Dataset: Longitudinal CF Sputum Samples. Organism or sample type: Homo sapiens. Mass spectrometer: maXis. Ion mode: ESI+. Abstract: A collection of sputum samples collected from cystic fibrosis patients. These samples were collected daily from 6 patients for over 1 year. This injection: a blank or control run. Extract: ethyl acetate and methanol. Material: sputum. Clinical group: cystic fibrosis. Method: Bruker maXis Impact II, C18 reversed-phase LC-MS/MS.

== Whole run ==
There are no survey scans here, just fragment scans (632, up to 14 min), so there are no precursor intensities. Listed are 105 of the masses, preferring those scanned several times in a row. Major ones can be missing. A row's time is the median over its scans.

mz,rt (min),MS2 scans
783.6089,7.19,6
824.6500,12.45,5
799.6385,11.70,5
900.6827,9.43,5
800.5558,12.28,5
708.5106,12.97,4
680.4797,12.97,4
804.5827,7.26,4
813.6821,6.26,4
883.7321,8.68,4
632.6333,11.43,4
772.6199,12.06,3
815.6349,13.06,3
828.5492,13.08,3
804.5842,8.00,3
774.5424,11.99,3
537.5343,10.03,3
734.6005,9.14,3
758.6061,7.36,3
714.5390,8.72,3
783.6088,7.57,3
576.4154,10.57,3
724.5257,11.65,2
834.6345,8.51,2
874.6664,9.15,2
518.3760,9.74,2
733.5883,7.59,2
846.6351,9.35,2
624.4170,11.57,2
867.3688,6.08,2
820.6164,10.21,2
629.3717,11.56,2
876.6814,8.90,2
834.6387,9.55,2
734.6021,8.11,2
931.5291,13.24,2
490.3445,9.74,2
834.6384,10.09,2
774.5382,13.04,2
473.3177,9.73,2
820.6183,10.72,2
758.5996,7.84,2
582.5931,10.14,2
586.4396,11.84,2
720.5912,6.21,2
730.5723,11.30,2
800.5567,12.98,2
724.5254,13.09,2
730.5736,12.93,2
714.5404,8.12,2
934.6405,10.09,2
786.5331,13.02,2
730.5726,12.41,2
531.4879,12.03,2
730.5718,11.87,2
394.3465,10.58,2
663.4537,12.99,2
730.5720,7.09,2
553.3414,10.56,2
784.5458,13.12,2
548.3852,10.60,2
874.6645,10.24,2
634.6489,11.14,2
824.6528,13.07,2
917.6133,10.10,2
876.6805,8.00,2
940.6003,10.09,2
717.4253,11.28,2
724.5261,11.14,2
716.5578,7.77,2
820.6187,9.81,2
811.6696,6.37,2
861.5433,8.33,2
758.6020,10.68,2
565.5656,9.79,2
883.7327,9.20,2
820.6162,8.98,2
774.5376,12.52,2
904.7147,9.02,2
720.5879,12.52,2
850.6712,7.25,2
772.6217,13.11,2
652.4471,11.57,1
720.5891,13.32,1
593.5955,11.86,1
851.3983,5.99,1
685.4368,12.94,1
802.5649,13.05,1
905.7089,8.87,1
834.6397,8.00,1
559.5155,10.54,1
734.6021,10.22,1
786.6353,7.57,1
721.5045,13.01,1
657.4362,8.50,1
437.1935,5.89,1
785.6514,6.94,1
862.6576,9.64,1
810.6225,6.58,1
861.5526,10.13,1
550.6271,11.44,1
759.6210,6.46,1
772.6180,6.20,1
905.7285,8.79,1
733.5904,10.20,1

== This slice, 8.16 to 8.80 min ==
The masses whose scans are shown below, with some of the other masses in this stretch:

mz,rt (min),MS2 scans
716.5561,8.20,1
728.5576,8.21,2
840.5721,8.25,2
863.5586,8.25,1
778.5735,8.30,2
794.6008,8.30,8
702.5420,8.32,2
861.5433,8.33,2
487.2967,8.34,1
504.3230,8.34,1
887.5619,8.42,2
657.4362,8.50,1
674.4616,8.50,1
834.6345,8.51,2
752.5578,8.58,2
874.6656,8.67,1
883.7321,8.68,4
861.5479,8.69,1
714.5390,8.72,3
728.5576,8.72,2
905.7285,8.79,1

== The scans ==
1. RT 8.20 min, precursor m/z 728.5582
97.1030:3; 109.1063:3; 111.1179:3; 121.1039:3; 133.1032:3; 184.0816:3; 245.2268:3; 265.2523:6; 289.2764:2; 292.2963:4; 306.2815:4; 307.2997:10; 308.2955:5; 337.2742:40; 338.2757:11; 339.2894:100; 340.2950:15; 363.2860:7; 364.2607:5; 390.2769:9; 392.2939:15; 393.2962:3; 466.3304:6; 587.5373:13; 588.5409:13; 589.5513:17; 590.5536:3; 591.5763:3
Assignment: Lipid PE O-36:3 (C41H78NO7P, [M+H]+); chains and positions are not fixed. Confidence 0.91.
Peak formulas, by exact mass:
589.5513 = C39H73O3+ loss of C2H6NO4P
588.5409 = C35H75NO3P+ loss of C6H4O4
587.5373 = C39H71O3+ loss of C2H8NO4P
466.3304 = C23H49NO6P+
363.2860 = C23H39O3+
339.2894 = C21H39O3+
337.2742 = C21H37O3+
308.2955 = C20H38NO+
307.2997 = C21H39O+
265.2523 = C18H33O+

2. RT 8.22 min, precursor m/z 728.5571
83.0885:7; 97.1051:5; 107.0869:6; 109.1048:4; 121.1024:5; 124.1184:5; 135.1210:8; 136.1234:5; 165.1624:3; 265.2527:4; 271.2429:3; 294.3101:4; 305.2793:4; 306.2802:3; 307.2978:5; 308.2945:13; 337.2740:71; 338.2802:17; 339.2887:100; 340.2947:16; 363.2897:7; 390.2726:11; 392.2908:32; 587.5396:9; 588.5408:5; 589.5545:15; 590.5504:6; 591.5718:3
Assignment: Probably PE O-36:3, C41H78NO7P, as [M+H]+. A better scan would help confirm this. Confidence 0.88.
Peak formulas, by exact mass:
590.5504 = C38H72NO3+ loss of C3H7O4P
589.5545 = C39H73O3+ loss of C2H6NO4P
588.5408 = C35H75NO3P+ loss of C6H4O4
587.5396 = C39H71O3+ loss of C2H8NO4P
390.2726 = C20H41NO4P+
363.2897 = C23H39O3+
339.2887 = C21H39O3+
337.2740 = C21H37O3+
308.2945 = C20H38NO+
307.2978 = C21H39O+

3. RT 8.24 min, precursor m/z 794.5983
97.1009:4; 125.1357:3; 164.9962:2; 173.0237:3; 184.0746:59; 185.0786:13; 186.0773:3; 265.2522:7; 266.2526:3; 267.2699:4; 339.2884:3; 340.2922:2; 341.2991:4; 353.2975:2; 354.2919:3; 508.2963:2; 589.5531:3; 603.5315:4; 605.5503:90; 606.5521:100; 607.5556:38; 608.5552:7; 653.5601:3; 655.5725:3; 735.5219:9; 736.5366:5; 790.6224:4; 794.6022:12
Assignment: A weak lead: PC O-38:5, C46H84NO7P, [M+H]+. A better scan would help confirm this. Confidence 0.63.
Peak formulas, by exact mass:
794.6022 = precursor
606.5521 = C35H77NO4P+ loss of C11H8O3
605.5503 = C39H73O4+ loss of C7H12NO3P
267.2699 = C18H35O+
265.2522 = C18H33O+
97.1009 = C7H13+

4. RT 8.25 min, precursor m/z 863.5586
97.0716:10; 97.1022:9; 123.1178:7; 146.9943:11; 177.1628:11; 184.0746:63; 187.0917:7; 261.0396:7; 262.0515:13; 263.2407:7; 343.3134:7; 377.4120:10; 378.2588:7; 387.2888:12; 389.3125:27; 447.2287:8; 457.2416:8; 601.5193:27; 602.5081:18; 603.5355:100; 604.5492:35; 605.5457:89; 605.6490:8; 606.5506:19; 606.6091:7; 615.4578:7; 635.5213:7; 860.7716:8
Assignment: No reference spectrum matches. No formula scored well. Small ions: 123.1178 C9H15+, 97.1022 C7H13+.

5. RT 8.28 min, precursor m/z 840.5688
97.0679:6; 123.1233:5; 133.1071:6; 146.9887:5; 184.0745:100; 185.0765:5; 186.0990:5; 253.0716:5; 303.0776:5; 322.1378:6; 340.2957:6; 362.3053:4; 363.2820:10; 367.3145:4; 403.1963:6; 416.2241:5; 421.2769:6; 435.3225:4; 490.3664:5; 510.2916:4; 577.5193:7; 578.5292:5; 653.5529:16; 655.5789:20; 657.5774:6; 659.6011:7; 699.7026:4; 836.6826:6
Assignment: Ion formula probably C46H83NO10P+. Confidence 0.57.
Peak formulas, by exact mass:
659.6011 = C43H79O4+ loss of C3H4NO6P
655.5789 = C40H80O4P+ loss of C6H3NO6
653.5529 = C43H73O4+ loss of C3H10NO6P
577.5193 = C37H69O4+
490.3664 = C26H53NO5P+
362.3053 = C23H40NO2+
322.1378 = C13H25NO6P+
253.0716 = C12H13O6+

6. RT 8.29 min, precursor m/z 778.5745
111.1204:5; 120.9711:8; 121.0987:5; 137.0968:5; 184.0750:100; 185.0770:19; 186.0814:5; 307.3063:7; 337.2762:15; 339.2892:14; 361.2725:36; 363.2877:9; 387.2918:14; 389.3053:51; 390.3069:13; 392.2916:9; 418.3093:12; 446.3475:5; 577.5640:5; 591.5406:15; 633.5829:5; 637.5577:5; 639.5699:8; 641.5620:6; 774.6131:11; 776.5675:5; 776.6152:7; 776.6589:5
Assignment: Composition C45H81NO7P+; not identified further. Confidence 0.96.
Peak formulas, by exact mass:
641.5620 = C39H78O4P+ loss of C6H3NO3
639.5699 = C43H75O3+ loss of C2H6NO4P
637.5577 = C43H73O3+ loss of C2H8NO4P
633.5829 = C41H77O4+ loss of C4H4NO3P
591.5406 = C35H76O4P+ loss of C10H5NO3
577.5640 = C42H73+
389.3053 = C25H41O3+
363.2877 = C23H39O3+
361.2725 = C23H37O3+
339.2892 = C21H39O3+
137.0968 = C9H13O+

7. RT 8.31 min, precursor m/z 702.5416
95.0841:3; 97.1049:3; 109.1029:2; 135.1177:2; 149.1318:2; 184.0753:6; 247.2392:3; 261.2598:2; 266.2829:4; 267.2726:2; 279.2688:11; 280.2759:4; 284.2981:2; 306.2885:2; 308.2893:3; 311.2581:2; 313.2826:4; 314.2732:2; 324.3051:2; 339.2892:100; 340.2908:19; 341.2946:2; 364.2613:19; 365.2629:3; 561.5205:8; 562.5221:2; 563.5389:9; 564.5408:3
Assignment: Composition C39H77NO7P+; not identified further. Confidence 1.00. Class: Glycerophospholipids.
Peak formulas, by exact mass:
563.5389 = C37H71O3+ loss of C2H6NO4P
561.5205 = C37H69O3+ loss of C2H8NO4P
339.2892 = C21H39O3+
279.2688 = C19H35O+

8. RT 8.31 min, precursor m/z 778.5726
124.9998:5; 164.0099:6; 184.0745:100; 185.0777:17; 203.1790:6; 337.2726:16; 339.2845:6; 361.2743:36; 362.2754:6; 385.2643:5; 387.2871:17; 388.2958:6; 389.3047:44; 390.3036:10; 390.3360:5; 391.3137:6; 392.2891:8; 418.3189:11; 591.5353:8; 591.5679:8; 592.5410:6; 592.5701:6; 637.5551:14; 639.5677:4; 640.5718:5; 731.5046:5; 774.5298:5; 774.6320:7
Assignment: Composition C45H81NO7P+; not identified further. Confidence 0.96. Class: Glycerophospholipids.
Peak formulas, by exact mass:
639.5677 = C43H75O3+ loss of C2H6NO4P
637.5551 = C43H73O3+ loss of C2H8NO4P
591.5679 = C39H75O3+ loss of C6H6NO4P
591.5353 = C38H71O4+ loss of C7H10NO3P
392.2891 = C20H43NO4P+
390.3360 = C25H44NO2+
389.3047 = C25H41O3+
387.2871 = C25H39O3+
361.2743 = C23H37O3+
337.2726 = C21H37O3+
203.1790 = C15H23+
164.0099 = C4H7NO4P+
124.9998 = C2H6O4P+

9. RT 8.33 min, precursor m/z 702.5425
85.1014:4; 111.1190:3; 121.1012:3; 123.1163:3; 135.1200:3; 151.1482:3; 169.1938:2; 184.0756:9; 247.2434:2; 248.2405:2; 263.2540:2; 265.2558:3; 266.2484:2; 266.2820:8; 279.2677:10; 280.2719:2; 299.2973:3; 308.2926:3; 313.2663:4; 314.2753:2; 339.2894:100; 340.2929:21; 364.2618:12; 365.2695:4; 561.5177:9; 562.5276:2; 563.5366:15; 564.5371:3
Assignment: Composition C39H77NO7P+; not identified further. Confidence 1.00.
Peak formulas, by exact mass:
563.5366 = C37H71O3+ loss of C2H6NO4P
365.2695 = C22H37O4+
339.2894 = C21H39O3+
279.2677 = C19H35O+
266.2820 = C18H36N+

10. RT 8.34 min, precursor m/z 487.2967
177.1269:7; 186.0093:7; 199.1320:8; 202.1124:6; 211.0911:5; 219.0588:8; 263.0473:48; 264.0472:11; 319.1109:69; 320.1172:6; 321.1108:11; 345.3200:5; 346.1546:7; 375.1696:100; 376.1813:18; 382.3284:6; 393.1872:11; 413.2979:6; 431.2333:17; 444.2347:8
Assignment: [M+H]+ of C29H43O4P; best candidate, uncertain: CC(C)(C)c1cc2c(c(C(C)(C)C)c1)OP(=O)(O)Oc1c(cc(C(C)(C)C)cc1C(C)(C)C)C2. Confidence 0.51.
Chance of each structure for C29H43O4P [M+H]+:
CC(C)(C)c1cc2c(c(C(C)(C)C)c1)OP(=O)(O)Oc1c(cc(C(C)(C)C)cc1C(C)(C)C)C2: 0.51
CC(C)(C)c1ccc2c(C(C)(C)C)c1Cc1c(C(C)(C)C)ccc(c1C(C)(C)C)OP(=O)(O)O2: 0.04
COP1(=O)Oc2c(cc(C(C)(C)C)cc2C(C)(C)C)-c2cc(C(C)(C)C)cc(C(C)(C)C)c2O1: 0.04
CC(C)(C)c1cc2c(c(C(C)(C)C)c1)Cc1c(cc(C(C)(C)C)cc1C(C)(C)C)OP(=O)(O)O2: 0.04
something else: 0.37
Peak formulas, by exact mass:
431.2333 = C25H36O4P+ loss of C4H8
375.1696 = C21H28O4P+ loss of C8H16
319.1109 = C17H20O4P+ loss of C12H24
177.1269 = C12H17O+

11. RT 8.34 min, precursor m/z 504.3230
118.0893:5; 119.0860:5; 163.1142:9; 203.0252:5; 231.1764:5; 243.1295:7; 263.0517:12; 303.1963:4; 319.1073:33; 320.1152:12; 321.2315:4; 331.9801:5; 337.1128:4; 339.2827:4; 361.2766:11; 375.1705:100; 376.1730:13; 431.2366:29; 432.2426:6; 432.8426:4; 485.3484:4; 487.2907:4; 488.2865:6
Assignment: Appears at about the same time as scan 10, and the two masses fit one molecule, C29H43O4P, as [M+H]+ there and [M+NH4]+ here. That would make the ion C29H47NO4P+.
Chance of each structure for C29H43O4P [M+NH4]+:
CC(C)(C)c1cc2c(c(C(C)(C)C)c1)OP(=O)(O)Oc1c(cc(C(C)(C)C)cc1C(C)(C)C)C2: 0.45
something else: 0.55
Peak formulas, by exact mass:
488.2865 = C28H43NO4P+ loss of CH4
431.2366 = C25H36O4P+ loss of C4H11N
375.1705 = C21H28O4P+ loss of C8H19N
319.1073 = C17H20O4P+ loss of C12H27N
119.0860 = C9H11+

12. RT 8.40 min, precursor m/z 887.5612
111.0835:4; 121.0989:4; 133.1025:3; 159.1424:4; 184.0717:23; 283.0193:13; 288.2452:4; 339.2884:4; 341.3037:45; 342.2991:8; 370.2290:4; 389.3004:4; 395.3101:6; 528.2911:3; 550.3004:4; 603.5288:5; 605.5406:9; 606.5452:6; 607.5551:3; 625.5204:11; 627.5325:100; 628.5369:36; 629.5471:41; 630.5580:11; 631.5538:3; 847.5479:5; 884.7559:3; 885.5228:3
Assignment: A weak lead: PI 38:4, C47H83O13P, [M+H]+. Confidence 0.52.
Peak formulas, by exact mass:
629.5471 = C41H73O4+
627.5325 = C41H71O4+
341.3037 = C21H41O3+
339.2884 = C21H39O3+
283.0193 = C8H12O9P+

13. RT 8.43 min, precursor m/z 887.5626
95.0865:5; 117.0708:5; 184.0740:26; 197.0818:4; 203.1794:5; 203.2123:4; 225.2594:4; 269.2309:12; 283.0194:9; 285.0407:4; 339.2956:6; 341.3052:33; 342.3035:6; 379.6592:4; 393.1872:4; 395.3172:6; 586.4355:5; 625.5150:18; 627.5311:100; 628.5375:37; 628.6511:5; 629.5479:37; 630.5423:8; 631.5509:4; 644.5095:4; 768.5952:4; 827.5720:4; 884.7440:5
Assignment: Ion C47H84O13P+, likely [M+H]+ of C47H83O13P; structure open. Confidence 0.93.
Peak formulas, by exact mass:
629.5479 = C41H73O4+
627.5311 = C41H71O4+
395.3172 = C24H43O4+
341.3052 = C21H41O3+
285.0407 = C15H9O6+
283.0194 = C8H12O9P+
203.1794 = C15H23+
197.0818 = C10H13O4+
117.0708 = C9H9+
95.0865 = C7H11+

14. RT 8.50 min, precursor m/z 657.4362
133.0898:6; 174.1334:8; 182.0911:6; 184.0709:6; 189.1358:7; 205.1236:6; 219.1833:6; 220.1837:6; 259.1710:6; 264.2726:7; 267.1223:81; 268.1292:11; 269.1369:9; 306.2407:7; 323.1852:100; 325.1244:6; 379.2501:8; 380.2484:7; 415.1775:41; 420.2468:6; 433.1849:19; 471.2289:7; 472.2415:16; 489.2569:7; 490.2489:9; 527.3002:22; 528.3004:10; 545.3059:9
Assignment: [M+H]+ of C39H60O8; best candidate, uncertain: CC(C)(C)c1cc(CCC(=O)OCC(CO)(CO)COC(=O)CCc2cc(C(C)(C)C)c(O)c(C(C)(C)C)c2)cc(C(C)(C)C)c1O. A better scan would help confirm this. Confidence 0.59.
Chance of each structure for C39H60O8 [M+H]+:
CC(C)(C)c1cc(CCC(=O)OCC(CO)(CO)COC(=O)CCc2cc(C(C)(C)C)c(O)c(C(C)(C)C)c2)cc(C(C)(C)C)c1O: 0.59
CC(C)(C)c1cc(CCC(=O)OCC(C)(COC(=O)CCc2cc(C(C)(C)C)c(O)c(C(C)(C)C)c2)C(O)O)cc(C(C)(C)C)c1O: 0.05
something else: 0.36
Peak formulas, by exact mass:
545.3059 = C31H45O8+ loss of C8H16
527.3002 = C31H43O7+ loss of C8H18O
433.1849 = C23H29O8+
415.1775 = C23H27O7+
379.2501 = C22H35O5+
323.1852 = C18H27O5+
269.1369 = C14H21O5+
267.1223 = C14H19O5+
205.1236 = C13H17O2+

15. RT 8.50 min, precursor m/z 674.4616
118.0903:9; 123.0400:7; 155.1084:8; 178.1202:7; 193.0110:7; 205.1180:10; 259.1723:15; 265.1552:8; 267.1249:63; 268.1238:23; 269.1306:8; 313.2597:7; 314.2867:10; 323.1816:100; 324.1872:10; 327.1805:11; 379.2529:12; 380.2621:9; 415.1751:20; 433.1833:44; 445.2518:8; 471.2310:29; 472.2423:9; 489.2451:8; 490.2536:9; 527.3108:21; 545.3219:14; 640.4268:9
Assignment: Comes out with scan 14, and together they fit one molecule, C39H60O8, as [M+H]+ there and [M+NH4]+ here. The ion is then C39H64NO8+.
Peak formulas, by exact mass:
489.2451 = C27H37O8+ loss of C12H27N
433.1833 = C23H29O8+
380.2621 = C18H38NO7+
327.1805 = C17H27O6+
193.0110 = C9H5O5+

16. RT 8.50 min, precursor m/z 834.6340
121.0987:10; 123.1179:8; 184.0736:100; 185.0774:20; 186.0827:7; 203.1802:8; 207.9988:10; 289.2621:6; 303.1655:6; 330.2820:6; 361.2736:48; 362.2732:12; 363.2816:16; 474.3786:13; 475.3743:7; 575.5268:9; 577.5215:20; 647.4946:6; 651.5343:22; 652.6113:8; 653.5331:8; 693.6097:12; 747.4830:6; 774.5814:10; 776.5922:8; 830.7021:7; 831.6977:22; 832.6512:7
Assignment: Ion formula probably C49H89NO7P+. A better scan would help confirm this. Confidence 0.73.
Peak formulas, by exact mass:
776.5922 = C46H83NO6P+ loss of C3H6O
774.5814 = C46H81NO6P+ loss of C3H8O
647.4946 = C36H72O7P+ loss of C13H17N
577.5215 = C37H69O4+
475.3743 = C30H51O4+
361.2736 = C23H37O3+
207.9988 = C5H7NO6P+
203.1802 = C15H23+
123.1179 = C9H15+

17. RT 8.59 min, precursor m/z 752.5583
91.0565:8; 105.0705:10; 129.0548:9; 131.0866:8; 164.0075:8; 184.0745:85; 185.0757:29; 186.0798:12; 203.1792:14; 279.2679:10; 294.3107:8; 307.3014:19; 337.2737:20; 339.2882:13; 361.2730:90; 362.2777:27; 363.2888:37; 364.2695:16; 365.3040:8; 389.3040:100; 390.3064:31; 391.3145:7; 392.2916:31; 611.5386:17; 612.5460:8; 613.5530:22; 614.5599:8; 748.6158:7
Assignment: Composition C43H79NO7P+; not identified further. Confidence 0.99.
Peak formulas, by exact mass:
613.5530 = C41H73O3+ loss of C2H6NO4P
612.5460 = C37H75NO3P+ loss of C6H4O4
611.5386 = C41H71O3+ loss of C2H8NO4P
389.3040 = C25H41O3+
365.3040 = C23H41O3+
363.2888 = C23H39O3+
361.2730 = C23H37O3+
339.2882 = C21H39O3+
337.2737 = C21H37O3+
307.3014 = C21H39O+
279.2679 = C19H35O+
203.1792 = C15H23+
131.0866 = C10H11+
129.0548 = C6H9O3+
105.0705 = C8H9+

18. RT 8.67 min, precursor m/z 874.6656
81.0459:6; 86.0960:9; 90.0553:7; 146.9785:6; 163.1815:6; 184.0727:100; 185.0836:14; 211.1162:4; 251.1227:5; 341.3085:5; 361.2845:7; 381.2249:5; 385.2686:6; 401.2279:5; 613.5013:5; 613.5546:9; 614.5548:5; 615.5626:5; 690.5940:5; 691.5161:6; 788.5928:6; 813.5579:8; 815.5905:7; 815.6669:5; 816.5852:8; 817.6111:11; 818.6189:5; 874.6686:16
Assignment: Probably PC O-44:7, C52H92NO7P, as [M+H]+. Confidence 0.74.
Peak formulas, by exact mass:
874.6686 = precursor
817.6111 = C49H86O7P+ loss of C3H7N
816.5852 = C48H83NO7P+ loss of C4H10
815.5905 = C49H84O7P+ loss of C3H9N
788.5928 = C47H83NO6P+ loss of C5H10O
613.5546 = C41H73O3+
385.2686 = C18H42O6P+
361.2845 = C20H42O3P+
90.0553 = C3H8NO2+
86.0960 = C5H12N+

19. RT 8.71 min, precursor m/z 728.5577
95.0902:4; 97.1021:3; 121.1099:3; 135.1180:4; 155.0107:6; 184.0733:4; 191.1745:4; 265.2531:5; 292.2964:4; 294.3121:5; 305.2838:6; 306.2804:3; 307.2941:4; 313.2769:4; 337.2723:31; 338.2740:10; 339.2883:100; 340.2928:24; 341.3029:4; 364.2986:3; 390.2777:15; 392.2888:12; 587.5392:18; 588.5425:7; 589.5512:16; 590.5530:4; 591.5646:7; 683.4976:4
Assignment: Lipid PE O-36:3 (C41H78NO7P, [M+H]+); chains and positions are not fixed. Confidence 0.91.
Peak formulas, by exact mass:
589.5512 = C39H73O3+ loss of C2H6NO4P
587.5392 = C39H71O3+ loss of C2H8NO4P
392.2888 = C20H43NO4P+
341.3029 = C21H41O3+
339.2883 = C21H39O3+
337.2723 = C21H37O3+
305.2838 = C21H37O+
294.3121 = C20H40N+
265.2531 = C18H33O+
155.0107 = C3H8O5P+

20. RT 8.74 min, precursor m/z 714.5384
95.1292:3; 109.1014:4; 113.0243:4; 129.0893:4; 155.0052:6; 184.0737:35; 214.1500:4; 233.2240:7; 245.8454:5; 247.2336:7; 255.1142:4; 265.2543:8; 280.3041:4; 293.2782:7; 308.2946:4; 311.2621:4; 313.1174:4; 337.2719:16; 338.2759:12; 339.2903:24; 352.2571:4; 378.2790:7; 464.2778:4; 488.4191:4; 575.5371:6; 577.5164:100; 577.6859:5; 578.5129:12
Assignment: Ion formula probably C40H77NO7P+. A better scan would help confirm this. Confidence 0.72.
Chance of each structure for C40H78NO8P [M+H-H2O]+:
PE-NMe(16:0/18:1(9Z)), CCCCCCCCC=CCCCCCCCC(=O)OC(COC(=O)CCCCCCCCCCCCCCC)COP(=O)(O)OCCNC: 0.06
PE-NMe(16:0/18:1(11Z)), CCCCCCC=CCCCCCCCCCC(=O)OC(COC(=O)CCCCCCCCCCCCCCC)COP(=O)(O)OCCNC: 0.05
something else: 0.89
Peak formulas, by exact mass:
578.5129 = C36H68NO4+ loss of C4H9O3P
577.5164 = C37H69O4+ loss of C3H8NO3P
575.5371 = C38H71O3+ loss of C2H6NO4P
339.2903 = C21H39O3+
337.2719 = C21H37O3+
265.2543 = C18H33O+
233.2240 = C17H29+
113.0243 = C5H5O3+

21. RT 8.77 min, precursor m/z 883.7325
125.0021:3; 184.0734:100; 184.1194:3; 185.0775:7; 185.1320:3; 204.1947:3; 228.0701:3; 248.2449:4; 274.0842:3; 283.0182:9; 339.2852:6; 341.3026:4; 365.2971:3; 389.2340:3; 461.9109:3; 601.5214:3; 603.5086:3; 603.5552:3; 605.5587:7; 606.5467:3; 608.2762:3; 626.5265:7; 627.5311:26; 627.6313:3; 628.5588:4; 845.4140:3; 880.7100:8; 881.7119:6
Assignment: A weak lead: PC O-44:3, C52H100NO7P, [M+H]+. The selected precursor is its M+1 isotope peak. Confidence 0.55.

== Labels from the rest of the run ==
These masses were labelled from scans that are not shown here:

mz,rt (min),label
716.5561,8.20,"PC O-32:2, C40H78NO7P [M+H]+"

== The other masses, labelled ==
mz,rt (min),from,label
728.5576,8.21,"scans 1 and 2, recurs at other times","PE O-36:3, C41H78NO7P [M+H]+ (perhaps background, or a peak's tail)"
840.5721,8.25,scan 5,tentatively C46H83NO10P+
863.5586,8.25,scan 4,unknown
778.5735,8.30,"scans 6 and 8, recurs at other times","C45H81NO7P+ (perhaps background, or a peak's tail)"
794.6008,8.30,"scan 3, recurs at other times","tentatively PC O-38:5, C46H84NO7P [M+H]+ (perhaps background, or a peak's tail)"
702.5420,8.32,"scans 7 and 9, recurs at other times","C39H77NO7P+ (perhaps background, or a peak's tail)"
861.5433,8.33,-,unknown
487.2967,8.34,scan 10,"tentatively CC(C)(C)c1cc2c(c(C(C)(C)C)c1)OP(=O)(O)Oc1c(cc(C(C)(C)C)cc1C(C)(C)C)C2, C29H43O4P [M+H]+, usually a lab contaminant"
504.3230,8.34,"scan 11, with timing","probably [M+NH4]+ of the molecule that gives 487.2967 (C29H43O4P), usually a lab contaminant"
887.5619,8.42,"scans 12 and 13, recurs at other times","tentatively PI 38:4, C47H83O13P [M+H]+ (perhaps background, or a peak's tail)"
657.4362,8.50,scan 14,"tentatively CC(C)(C)c1cc(CCC(=O)OCC(CO)(CO)COC(=O)CCc2cc(C(C)(C)C)c(O)c(C(C)(C)C)c2)cc(C(C)(C)C)c1O, C39H60O8 [M+H]+, usually a lab contaminant"
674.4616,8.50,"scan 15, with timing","probably [M+NH4]+ of the molecule that gives 657.4362 (C39H60O8), usually a lab contaminant"
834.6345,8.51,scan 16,tentatively C49H89NO7P+
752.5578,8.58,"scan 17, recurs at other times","C43H79NO7P+ (perhaps background, or a peak's tail)"
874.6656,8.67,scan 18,"likely PC O-44:7, C52H92NO7P [M+H]+"
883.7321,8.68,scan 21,perhaps an isotope peak of C52H101NO7P+
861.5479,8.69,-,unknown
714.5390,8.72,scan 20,tentatively C40H77NO7P+
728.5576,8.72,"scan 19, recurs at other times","PE O-36:3, C41H78NO7P [M+H]+ (perhaps background, or a peak's tail)"
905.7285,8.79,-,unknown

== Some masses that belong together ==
- At 8.34 min, 2 masses probably come from one molecule, tentatively CC(C)(C)c1cc2c(c(C(C)(C)C)c1)OP(=O)(O)Oc1c(cc(C(C)(C)C)cc1C(C)(C)C)C2 (C29H43O4P), usually a lab contaminant: 487.2967 [M+H]+ and 504.3230 [M+NH4]+.
- At 8.50 min, 2 masses probably come from one molecule, tentatively CC(C)(C)c1cc(CCC(=O)OCC(CO)(CO)COC(=O)CCc2cc(C(C)(C)C)c(O)c(C(C)(C)C)c2)cc(C(C)(C)C)c1O (C39H60O8), usually a lab contaminant: 657.4362 [M+H]+ and 674.4616 [M+NH4]+.